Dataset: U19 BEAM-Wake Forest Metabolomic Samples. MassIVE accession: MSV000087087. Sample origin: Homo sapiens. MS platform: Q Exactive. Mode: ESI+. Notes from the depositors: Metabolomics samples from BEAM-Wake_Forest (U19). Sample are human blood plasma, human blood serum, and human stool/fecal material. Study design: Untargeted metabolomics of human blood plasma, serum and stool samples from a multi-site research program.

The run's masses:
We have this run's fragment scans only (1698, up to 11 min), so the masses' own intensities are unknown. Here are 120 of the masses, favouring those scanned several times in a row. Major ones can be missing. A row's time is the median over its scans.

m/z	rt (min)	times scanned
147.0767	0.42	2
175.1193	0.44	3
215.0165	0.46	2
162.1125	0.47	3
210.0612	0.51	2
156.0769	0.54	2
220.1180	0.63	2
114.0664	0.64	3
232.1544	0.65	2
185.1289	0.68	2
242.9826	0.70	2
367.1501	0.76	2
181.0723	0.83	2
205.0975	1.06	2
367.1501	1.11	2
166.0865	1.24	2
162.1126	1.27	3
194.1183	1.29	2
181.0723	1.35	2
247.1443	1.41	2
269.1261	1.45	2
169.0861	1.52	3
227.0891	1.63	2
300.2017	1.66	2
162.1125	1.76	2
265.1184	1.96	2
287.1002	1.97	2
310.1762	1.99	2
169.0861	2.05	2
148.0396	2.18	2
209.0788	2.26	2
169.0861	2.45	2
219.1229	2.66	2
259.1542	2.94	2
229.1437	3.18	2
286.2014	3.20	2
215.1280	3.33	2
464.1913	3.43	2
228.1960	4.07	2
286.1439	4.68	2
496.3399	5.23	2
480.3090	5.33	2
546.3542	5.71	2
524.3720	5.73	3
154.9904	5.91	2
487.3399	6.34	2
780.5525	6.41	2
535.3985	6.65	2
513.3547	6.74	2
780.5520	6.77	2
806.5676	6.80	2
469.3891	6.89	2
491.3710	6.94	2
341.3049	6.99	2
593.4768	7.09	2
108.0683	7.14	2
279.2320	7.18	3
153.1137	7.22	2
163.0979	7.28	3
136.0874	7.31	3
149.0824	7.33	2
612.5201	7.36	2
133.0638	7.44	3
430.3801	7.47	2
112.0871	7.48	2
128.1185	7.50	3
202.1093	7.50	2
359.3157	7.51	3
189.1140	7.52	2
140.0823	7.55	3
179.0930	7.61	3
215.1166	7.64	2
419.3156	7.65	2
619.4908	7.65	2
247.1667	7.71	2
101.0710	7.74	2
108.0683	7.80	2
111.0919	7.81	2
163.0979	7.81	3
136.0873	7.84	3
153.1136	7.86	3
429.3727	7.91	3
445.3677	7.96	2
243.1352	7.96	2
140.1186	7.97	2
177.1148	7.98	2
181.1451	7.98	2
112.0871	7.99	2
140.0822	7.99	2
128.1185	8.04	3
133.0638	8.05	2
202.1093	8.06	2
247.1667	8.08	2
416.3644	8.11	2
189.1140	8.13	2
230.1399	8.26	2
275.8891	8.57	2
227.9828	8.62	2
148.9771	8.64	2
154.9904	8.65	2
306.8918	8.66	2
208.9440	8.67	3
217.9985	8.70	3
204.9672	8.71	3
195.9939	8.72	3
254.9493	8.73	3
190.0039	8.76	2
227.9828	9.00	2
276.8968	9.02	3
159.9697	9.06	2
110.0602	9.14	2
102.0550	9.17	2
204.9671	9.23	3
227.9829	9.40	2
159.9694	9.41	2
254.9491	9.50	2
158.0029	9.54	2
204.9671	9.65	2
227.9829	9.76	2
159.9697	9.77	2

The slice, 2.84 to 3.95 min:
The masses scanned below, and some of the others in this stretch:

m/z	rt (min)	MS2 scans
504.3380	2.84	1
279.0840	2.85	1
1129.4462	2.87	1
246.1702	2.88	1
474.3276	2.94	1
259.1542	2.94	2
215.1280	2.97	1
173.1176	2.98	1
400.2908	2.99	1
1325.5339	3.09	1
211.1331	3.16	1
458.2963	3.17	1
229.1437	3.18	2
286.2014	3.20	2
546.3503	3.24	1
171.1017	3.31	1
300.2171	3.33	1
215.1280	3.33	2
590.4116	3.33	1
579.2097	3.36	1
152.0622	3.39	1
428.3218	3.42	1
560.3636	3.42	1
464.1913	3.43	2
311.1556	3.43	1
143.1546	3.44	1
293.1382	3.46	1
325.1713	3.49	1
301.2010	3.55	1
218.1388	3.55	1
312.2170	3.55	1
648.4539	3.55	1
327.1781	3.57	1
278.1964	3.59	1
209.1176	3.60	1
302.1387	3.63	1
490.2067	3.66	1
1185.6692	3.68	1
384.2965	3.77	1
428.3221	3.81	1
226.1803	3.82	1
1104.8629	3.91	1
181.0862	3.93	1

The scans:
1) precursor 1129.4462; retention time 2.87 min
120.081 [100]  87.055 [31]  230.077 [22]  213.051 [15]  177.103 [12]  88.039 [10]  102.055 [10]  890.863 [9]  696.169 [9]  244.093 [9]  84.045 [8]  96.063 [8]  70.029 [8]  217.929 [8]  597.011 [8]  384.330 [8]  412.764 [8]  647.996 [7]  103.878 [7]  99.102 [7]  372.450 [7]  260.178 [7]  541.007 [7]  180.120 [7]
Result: Small ions: 120.081 C8H10N+, 102.055 C4H8NO2+, 88.039 C3H6NO2+, 87.055 C3H7N2O+, 84.045 C4H6NO+, 70.029 C3H4NO+. No confident formula. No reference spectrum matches.

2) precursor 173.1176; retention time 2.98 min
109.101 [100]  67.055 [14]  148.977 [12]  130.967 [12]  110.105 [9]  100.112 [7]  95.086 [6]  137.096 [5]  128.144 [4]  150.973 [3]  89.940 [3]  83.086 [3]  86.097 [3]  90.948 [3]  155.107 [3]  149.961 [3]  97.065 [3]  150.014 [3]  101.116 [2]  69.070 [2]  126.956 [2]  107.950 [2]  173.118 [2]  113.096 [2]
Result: C9H17O3+; most likely C9H16O3 as [M+H]+. No structure assigned. Confidence 0.84.
Assigned peaks: 67.055 C5H7+ (C4H10O3 lost); 95.086 C7H11+ (C2H6O3 lost); 109.101 C8H13+ (CH2O2 + H2O lost); 137.096 C9H13O+ (2 H2O lost); 173.118 precursor

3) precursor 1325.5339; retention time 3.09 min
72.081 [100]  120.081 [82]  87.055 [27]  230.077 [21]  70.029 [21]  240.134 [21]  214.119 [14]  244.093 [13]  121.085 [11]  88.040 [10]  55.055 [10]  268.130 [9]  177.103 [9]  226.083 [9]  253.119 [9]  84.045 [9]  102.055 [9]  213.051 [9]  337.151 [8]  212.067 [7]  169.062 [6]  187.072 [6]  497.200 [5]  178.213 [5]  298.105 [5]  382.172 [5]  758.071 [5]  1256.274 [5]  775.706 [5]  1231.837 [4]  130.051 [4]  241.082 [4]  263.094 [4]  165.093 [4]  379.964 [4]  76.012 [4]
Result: Small ions: 120.081 C8H10N+, 102.055 C4H8NO2+, 88.040 C3H6NO2+, 87.055 C3H7N2O+, 84.045 C4H6NO+, 72.081 C4H10N+, 70.029 C3H4NO+, 55.055 C4H7+. No confident formula. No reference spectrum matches.

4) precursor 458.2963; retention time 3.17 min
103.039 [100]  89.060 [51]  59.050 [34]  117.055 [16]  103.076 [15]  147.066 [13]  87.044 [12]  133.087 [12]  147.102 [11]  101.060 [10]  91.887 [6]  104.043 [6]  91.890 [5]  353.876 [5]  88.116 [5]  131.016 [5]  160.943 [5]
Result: C20H44NO10+; most likely C20H40O10 as [M+NH4]+. No structure assigned. Confidence 0.99.
Assigned peaks: 59.050 C3H7O+; 87.044 C4H7O2+; 89.060 C4H9O2+; 101.060 C5H9O2+; 103.039 C4H7O3+; 103.076 C5H11O2+; 117.055 C5H9O3+; 133.087 C6H13O3+; 147.066 C6H11O4+; 147.102 C7H15O3+
Structure candidates for C20H40O10 [M+NH4]+, most likely first: COC(=O)COCCOCCOCCOCCOCCOCCOCCOC(C)C 18%; CC(C)(C)OC(=O)COCCOCCOCCOCCOCCOCCOCCO 3%; COCCOCCOCCOCCOCCOCCOCCOCC(=O)OC(C)C (in silico) 3%; other 76%

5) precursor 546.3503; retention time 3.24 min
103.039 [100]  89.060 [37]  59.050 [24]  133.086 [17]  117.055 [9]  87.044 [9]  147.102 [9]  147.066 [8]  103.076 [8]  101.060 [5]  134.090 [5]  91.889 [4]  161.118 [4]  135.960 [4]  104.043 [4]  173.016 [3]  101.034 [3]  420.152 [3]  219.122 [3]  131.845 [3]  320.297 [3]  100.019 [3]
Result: C24H52NO12+; most likely C24H48O12 as [M+NH4]+. No structure assigned. Confidence 0.94.
Assigned peaks: 59.050 C3H7O+; 87.044 C4H7O2+; 89.060 C4H9O2+; 101.060 C5H9O2+; 103.039 C4H7O3+; 103.076 C5H11O2+; 117.055 C5H9O3+; 133.086 C6H13O3+; 147.066 C6H11O4+; 147.102 C7H15O3+
Structure candidates for C24H48O12 [M+NH4]+, most likely first: CC(C)(C)OC(=O)COCCOCCOCCOCCOCCOCCOCCOCCOCCO 16%; COCCOCCOCCOCCOCCOCCOCCOCCOCCOCC(=O)OC(C)C (in silico) 5%; other 79%

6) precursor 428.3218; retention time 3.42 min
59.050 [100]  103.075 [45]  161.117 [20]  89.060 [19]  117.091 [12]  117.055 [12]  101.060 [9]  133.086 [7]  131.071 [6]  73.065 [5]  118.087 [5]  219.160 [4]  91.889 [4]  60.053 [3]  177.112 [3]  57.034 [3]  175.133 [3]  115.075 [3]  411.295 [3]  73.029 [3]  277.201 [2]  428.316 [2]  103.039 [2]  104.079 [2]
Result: C20H46NO8+; most likely C20H42O8 as [M+NH4]+. No structure assigned. Confidence 0.93.
Assigned peaks: 59.050 C3H7O+; 73.065 C4H9O+; 89.060 C4H9O2+; 101.060 C5H9O2+; 103.075 C5H11O2+; 117.055 C5H9O3+; 117.091 C6H13O2+; 131.071 C6H11O3+; 133.086 C6H13O3+; 161.117 C8H17O3+
Structure candidates for C20H42O8 [M+NH4]+, most likely first: CC(O)COC(C)COC(C)COC(C)COC(C)COC(C)COCCO (in silico) 13%; CC(CO)OCC(C)OCC(C)OCC(C)OCC(C)OCC(C)OCCO (in silico) 4%; other 83%

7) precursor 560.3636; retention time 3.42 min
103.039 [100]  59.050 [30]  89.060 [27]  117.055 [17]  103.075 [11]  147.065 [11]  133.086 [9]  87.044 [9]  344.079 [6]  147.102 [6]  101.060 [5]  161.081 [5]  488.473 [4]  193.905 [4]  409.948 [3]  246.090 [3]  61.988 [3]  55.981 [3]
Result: C25H54NO12+; most likely C25H50O12 as [M+NH4]+. No structure assigned. Confidence 0.99. Likely class: Carboxylic acids and derivatives.
Assigned peaks: 59.050 C3H7O+; 87.044 C4H7O2+; 89.060 C4H9O2+; 101.060 C5H9O2+; 103.039 C4H7O3+; 103.075 C5H11O2+; 117.055 C5H9O3+; 133.086 C6H13O3+; 147.065 C6H11O4+; 147.102 C7H15O3+; 161.081 C7H13O4+
Structure candidates for C25H50O12 [M+NH4]+, most likely first: COCCOCCOCCOCCOCCOCCOCCOCCOCCOCC(=O)OC(C)(C)C 45%; CCCCOCCOCCOCCOCCOCCOCCOCCOCCOCCOCC(=O)OC 6%; other 49%

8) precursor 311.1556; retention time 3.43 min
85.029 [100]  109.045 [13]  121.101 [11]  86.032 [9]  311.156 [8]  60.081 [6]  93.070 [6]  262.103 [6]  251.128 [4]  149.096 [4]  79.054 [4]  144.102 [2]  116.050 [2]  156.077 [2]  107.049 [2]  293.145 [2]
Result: Composition C19H20FN2O+; not identified further. Some main peaks are unassigned, so the spectrum may be mixed.

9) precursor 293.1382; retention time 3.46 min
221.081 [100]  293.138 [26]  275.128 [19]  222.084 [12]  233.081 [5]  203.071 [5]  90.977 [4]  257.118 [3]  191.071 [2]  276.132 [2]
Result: Best ion formula, uncertain: C16H21O5+. Confidence 0.84.
Assigned peaks: 203.071 C12H11O3+ (C4H10O2 lost); 221.081 C12H13O4+ (C4H8O lost); 233.081 C13H13O4+ (C3H8O lost); 275.128 C16H19O4+ (H2O lost); 293.138 precursor
Structure candidates for C16H20O5 [M+H]+, most likely first: Coriandrone B, COc1cc2c(c3c1CC(O)C(C)(C)O3)C(=O)OC(C)C2 10%; Coriandrone A, COc1cc2c(c3c1CC(C(C)(C)O)O3)C(=O)OC(C)C2 4%; other 86%

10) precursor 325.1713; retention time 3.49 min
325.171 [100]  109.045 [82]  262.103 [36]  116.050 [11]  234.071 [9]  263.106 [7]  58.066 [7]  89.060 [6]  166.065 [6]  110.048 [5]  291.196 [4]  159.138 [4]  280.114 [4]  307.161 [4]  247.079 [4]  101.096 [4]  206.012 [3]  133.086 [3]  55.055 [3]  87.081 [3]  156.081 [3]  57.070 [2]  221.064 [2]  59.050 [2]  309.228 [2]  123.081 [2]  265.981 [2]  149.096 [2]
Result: Tentative: Citalopram (C20H21FN2O, [M+H]+), CN(C)CCCC1(c2ccc(F)cc2)OCc2cc(C#N)ccc21, or a close isomer.
Assigned peaks: 58.066 C3H8N+; 109.045 C7H6F+; 116.050 C8H6N+; 156.081 C11H10N+ (C9H12FNO lost); 166.065 C12H8N+ (C8H14FNO lost); 262.103 C18H13FN+; 280.114 C18H15FNO+ (C2H7N lost); 307.161 C20H20FN2+ (H2O lost); 325.171 precursor

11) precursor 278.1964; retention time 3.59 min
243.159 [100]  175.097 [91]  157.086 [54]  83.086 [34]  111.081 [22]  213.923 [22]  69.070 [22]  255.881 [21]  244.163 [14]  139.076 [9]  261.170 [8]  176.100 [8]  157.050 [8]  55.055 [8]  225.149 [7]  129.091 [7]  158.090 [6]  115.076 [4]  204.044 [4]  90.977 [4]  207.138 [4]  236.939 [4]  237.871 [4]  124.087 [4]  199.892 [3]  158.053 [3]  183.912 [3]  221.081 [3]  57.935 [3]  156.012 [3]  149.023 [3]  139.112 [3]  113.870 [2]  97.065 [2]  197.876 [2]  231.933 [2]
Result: C13H28NO5+; most likely C13H24O5 as [M+NH4]+. No structure assigned. Confidence 0.97.
Assigned peaks: 55.055 C4H7+; 69.070 C5H9+; 83.086 C6H11+ (C7H17NO5 lost); 111.081 C7H11O+; 115.076 C6H11O2+ (C7H17NO3 lost); 129.091 C7H13O2+ (C6H15NO3 lost); 139.076 C8H11O2+; 175.097 C8H15O4+ (C5H13NO lost); 225.149 C13H21O3+ (2 H2O + NH3 lost); 243.159 C13H23O4+ (H2O + NH3 lost); 261.170 C13H25O5+ (NH3 lost)
Structure candidates for C13H24O5 [M+NH4]+, most likely first: CC(C)(CO)COC(=O)CCCCCCC(=O)O (in silico) 17%; 8-(5-hydroxypentoxy)-8-oxooctanoic acid, O=C(O)CCCCCCC(=O)OCCCCCO 8%; other 75%

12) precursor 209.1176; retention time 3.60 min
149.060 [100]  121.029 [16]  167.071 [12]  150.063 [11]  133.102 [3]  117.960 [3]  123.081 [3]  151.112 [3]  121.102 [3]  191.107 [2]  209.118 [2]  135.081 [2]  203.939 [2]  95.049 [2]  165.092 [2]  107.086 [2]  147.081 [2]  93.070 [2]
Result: Composition C12H17O3+; not identified further. Confidence 0.99.
Assigned peaks: 121.029 C7H5O2+ (C5H12O lost); 149.060 C9H9O2+ (C3H8O lost); 167.071 C9H11O3+ (C3H6 lost); 209.118 precursor

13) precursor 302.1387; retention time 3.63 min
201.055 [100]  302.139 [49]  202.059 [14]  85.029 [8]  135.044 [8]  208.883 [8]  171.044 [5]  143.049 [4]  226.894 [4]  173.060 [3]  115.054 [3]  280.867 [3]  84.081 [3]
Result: Composition C17H20NO4+; not identified further. Confidence 1.00. Likely class: Benzodioxoles.
Assigned peaks: 85.029 C4H5O2+; 135.044 C8H7O2+ (C9H13NO2 lost); 171.044 C11H7O2+ (C6H13NO2 lost); 201.055 C12H9O3+ (C5H11NO lost); 302.139 precursor

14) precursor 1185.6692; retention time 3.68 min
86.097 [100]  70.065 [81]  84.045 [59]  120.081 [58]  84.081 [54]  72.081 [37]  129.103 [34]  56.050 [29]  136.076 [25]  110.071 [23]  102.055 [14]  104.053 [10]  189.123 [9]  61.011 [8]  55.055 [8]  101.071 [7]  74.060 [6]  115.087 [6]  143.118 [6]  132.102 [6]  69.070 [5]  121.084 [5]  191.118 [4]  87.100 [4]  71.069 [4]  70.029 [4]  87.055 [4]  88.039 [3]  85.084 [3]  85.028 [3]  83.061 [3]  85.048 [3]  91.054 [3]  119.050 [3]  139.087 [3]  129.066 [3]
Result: Small ions: 143.118 C7H15N2O+, 136.076 C8H10NO+, 132.102 C6H14NO2+, 129.103 C6H13N2O+, 120.081 C8H10N+, 115.087 C5H11N2O+, 110.071 C5H8N3+, 102.055 C4H8NO2+, 101.071 C4H9N2O+, 86.097 C5H12N+, 84.081 C5H10N+, 84.045 C4H6NO+, 74.060 C3H8NO+, 72.081 C4H10N+, 70.065 C4H8N+, 56.050 C3H6N+, 55.055 C4H7+. No confident formula. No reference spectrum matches.

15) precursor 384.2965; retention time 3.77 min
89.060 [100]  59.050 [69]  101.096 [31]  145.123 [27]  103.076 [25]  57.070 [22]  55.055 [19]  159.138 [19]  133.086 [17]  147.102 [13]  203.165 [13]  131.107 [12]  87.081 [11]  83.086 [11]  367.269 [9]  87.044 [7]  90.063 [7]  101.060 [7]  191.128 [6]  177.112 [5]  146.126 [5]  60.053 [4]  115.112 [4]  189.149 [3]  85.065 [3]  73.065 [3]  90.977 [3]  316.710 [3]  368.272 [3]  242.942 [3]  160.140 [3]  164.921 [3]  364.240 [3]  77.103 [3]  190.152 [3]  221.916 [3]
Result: C18H42NO7+; most likely C18H38O7 as [M+NH4]+. No structure assigned. Confidence 0.90. Likely class: Organooxygen compounds.
Assigned peaks: 55.055 C4H7+; 57.070 C4H9+; 59.050 C3H7O+; 83.086 C6H11+; 87.044 C4H7O2+; 87.081 C5H11O+; 89.060 C4H9O2+; 101.060 C5H9O2+; 101.096 C6H13O+; 103.076 C5H11O2+; 131.107 C7H15O2+; 133.086 C6H13O3+; 145.123 C8H17O2+; 147.102 C7H15O3+; 159.138 C9H19O2+; 177.112 C8H17O4+; 191.128 C9H19O4+; 203.165 C11H23O3+; 367.269 C18H39O7+ (NH3 lost)
Structure candidates for C18H38O7 [M+NH4]+, most likely first: CCCCOCCCOCCOCCOCCOCCOCCOC (in silico) 7%; CCCCCOCCOCCOCCOCCOCCOCCOC 6%; other 87%

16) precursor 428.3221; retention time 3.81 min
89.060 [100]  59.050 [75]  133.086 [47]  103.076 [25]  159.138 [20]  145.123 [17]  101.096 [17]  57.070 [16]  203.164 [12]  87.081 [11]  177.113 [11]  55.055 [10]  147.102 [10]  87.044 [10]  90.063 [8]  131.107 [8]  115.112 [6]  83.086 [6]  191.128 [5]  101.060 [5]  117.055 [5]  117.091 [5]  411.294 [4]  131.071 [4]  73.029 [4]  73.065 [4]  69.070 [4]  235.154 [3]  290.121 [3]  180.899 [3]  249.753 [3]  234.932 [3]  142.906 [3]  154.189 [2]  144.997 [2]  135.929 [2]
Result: Best ion formula, uncertain: C20H46NO8+. The call may need more than this one scan. Confidence 0.64.
Assigned peaks: 55.055 C4H7+; 57.070 C4H9+; 59.050 C3H7O+; 83.086 C6H11+; 87.044 C4H7O2+; 87.081 C5H11O+; 89.060 C4H9O2+; 101.060 C5H9O2+; 101.096 C6H13O+; 103.076 C5H11O2+; 115.112 C7H15O+; 117.055 C5H9O3+; 117.091 C6H13O2+; 131.071 C6H11O3+; 131.107 C7H15O2+; 133.086 C6H13O3+; 145.123 C8H17O2+; 147.102 C7H15O3+; 159.138 C9H19O2+; 177.113 C8H17O4+; 191.128 C9H19O4+; 203.164 C11H23O3+

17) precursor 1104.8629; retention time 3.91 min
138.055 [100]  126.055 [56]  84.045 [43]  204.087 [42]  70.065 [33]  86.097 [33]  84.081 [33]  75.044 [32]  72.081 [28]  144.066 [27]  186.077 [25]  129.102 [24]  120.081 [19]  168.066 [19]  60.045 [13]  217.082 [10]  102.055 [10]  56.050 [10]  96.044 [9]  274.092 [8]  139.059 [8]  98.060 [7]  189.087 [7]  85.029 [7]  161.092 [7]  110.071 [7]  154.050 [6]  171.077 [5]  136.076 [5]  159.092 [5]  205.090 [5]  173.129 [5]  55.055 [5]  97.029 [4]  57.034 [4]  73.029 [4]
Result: Small ions: 171.077 C7H11N2O3+, 168.066 C8H10NO3+, 161.092 C6H13N2O3+, 159.092 C10H11N2+, 154.050 C7H8NO3+, 144.066 C6H10NO3+, 138.055 C7H8NO2+, 136.076 C8H10NO+, 129.102 C6H13N2O+, 126.055 C6H8NO2+, 120.081 C8H10N+, 110.071 C5H8N3+, 102.055 C4H8NO2+, 98.060 C5H8NO+, 96.044 C5H6NO+, 86.097 C5H12N+, 85.029 C4H5O2+, 84.081 C5H10N+, 84.045 C4H6NO+, 75.044 C3H7O2+, 72.081 C4H10N+, 70.065 C4H8N+, 60.045 C2H6NO+, 56.050 C3H6N+. No confident formula. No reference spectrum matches.

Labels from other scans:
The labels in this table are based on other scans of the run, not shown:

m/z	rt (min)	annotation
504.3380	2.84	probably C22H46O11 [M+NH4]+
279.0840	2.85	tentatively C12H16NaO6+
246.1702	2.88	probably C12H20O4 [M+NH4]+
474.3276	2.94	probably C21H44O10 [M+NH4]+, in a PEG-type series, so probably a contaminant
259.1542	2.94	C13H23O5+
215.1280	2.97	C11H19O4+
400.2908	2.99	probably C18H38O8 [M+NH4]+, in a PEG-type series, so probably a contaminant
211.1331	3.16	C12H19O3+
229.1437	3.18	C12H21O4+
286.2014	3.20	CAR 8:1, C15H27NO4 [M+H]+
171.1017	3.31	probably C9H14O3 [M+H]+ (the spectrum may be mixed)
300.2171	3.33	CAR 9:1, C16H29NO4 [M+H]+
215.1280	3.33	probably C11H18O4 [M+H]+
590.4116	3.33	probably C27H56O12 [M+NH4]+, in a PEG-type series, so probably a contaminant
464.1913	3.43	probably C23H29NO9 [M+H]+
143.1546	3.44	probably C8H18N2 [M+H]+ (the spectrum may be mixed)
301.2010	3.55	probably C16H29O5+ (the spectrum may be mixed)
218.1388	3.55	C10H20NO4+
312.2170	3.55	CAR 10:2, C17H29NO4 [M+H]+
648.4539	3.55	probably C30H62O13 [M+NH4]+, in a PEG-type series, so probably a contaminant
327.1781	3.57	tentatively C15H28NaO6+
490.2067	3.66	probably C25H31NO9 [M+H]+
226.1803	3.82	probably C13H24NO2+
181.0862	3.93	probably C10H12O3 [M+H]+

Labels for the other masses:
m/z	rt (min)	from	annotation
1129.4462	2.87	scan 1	not assigned
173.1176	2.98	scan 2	probably C9H16O3 [M+H]+
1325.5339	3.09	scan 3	not assigned
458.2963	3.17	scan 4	probably C20H40O10 [M+NH4]+
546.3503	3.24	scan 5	probably C24H48O12 [M+NH4]+
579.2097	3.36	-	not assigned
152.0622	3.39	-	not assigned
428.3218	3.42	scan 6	probably C20H42O8 [M+NH4]+
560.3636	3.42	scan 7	probably C25H50O12 [M+NH4]+
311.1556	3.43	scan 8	probably C19H20FN2O+ (the spectrum may be mixed)
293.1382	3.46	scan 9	tentatively C16H21O5+
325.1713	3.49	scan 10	tentatively Citalopram or an isomer, C20H21FN2O [M+H]+
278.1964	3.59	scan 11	probably C13H24O5 [M+NH4]+
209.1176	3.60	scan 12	C12H17O3+
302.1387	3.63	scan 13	C17H20NO4+
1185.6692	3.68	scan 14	not assigned
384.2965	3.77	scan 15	probably C18H38O7 [M+NH4]+
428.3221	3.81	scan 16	tentatively C20H46NO8+
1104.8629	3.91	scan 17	not assigned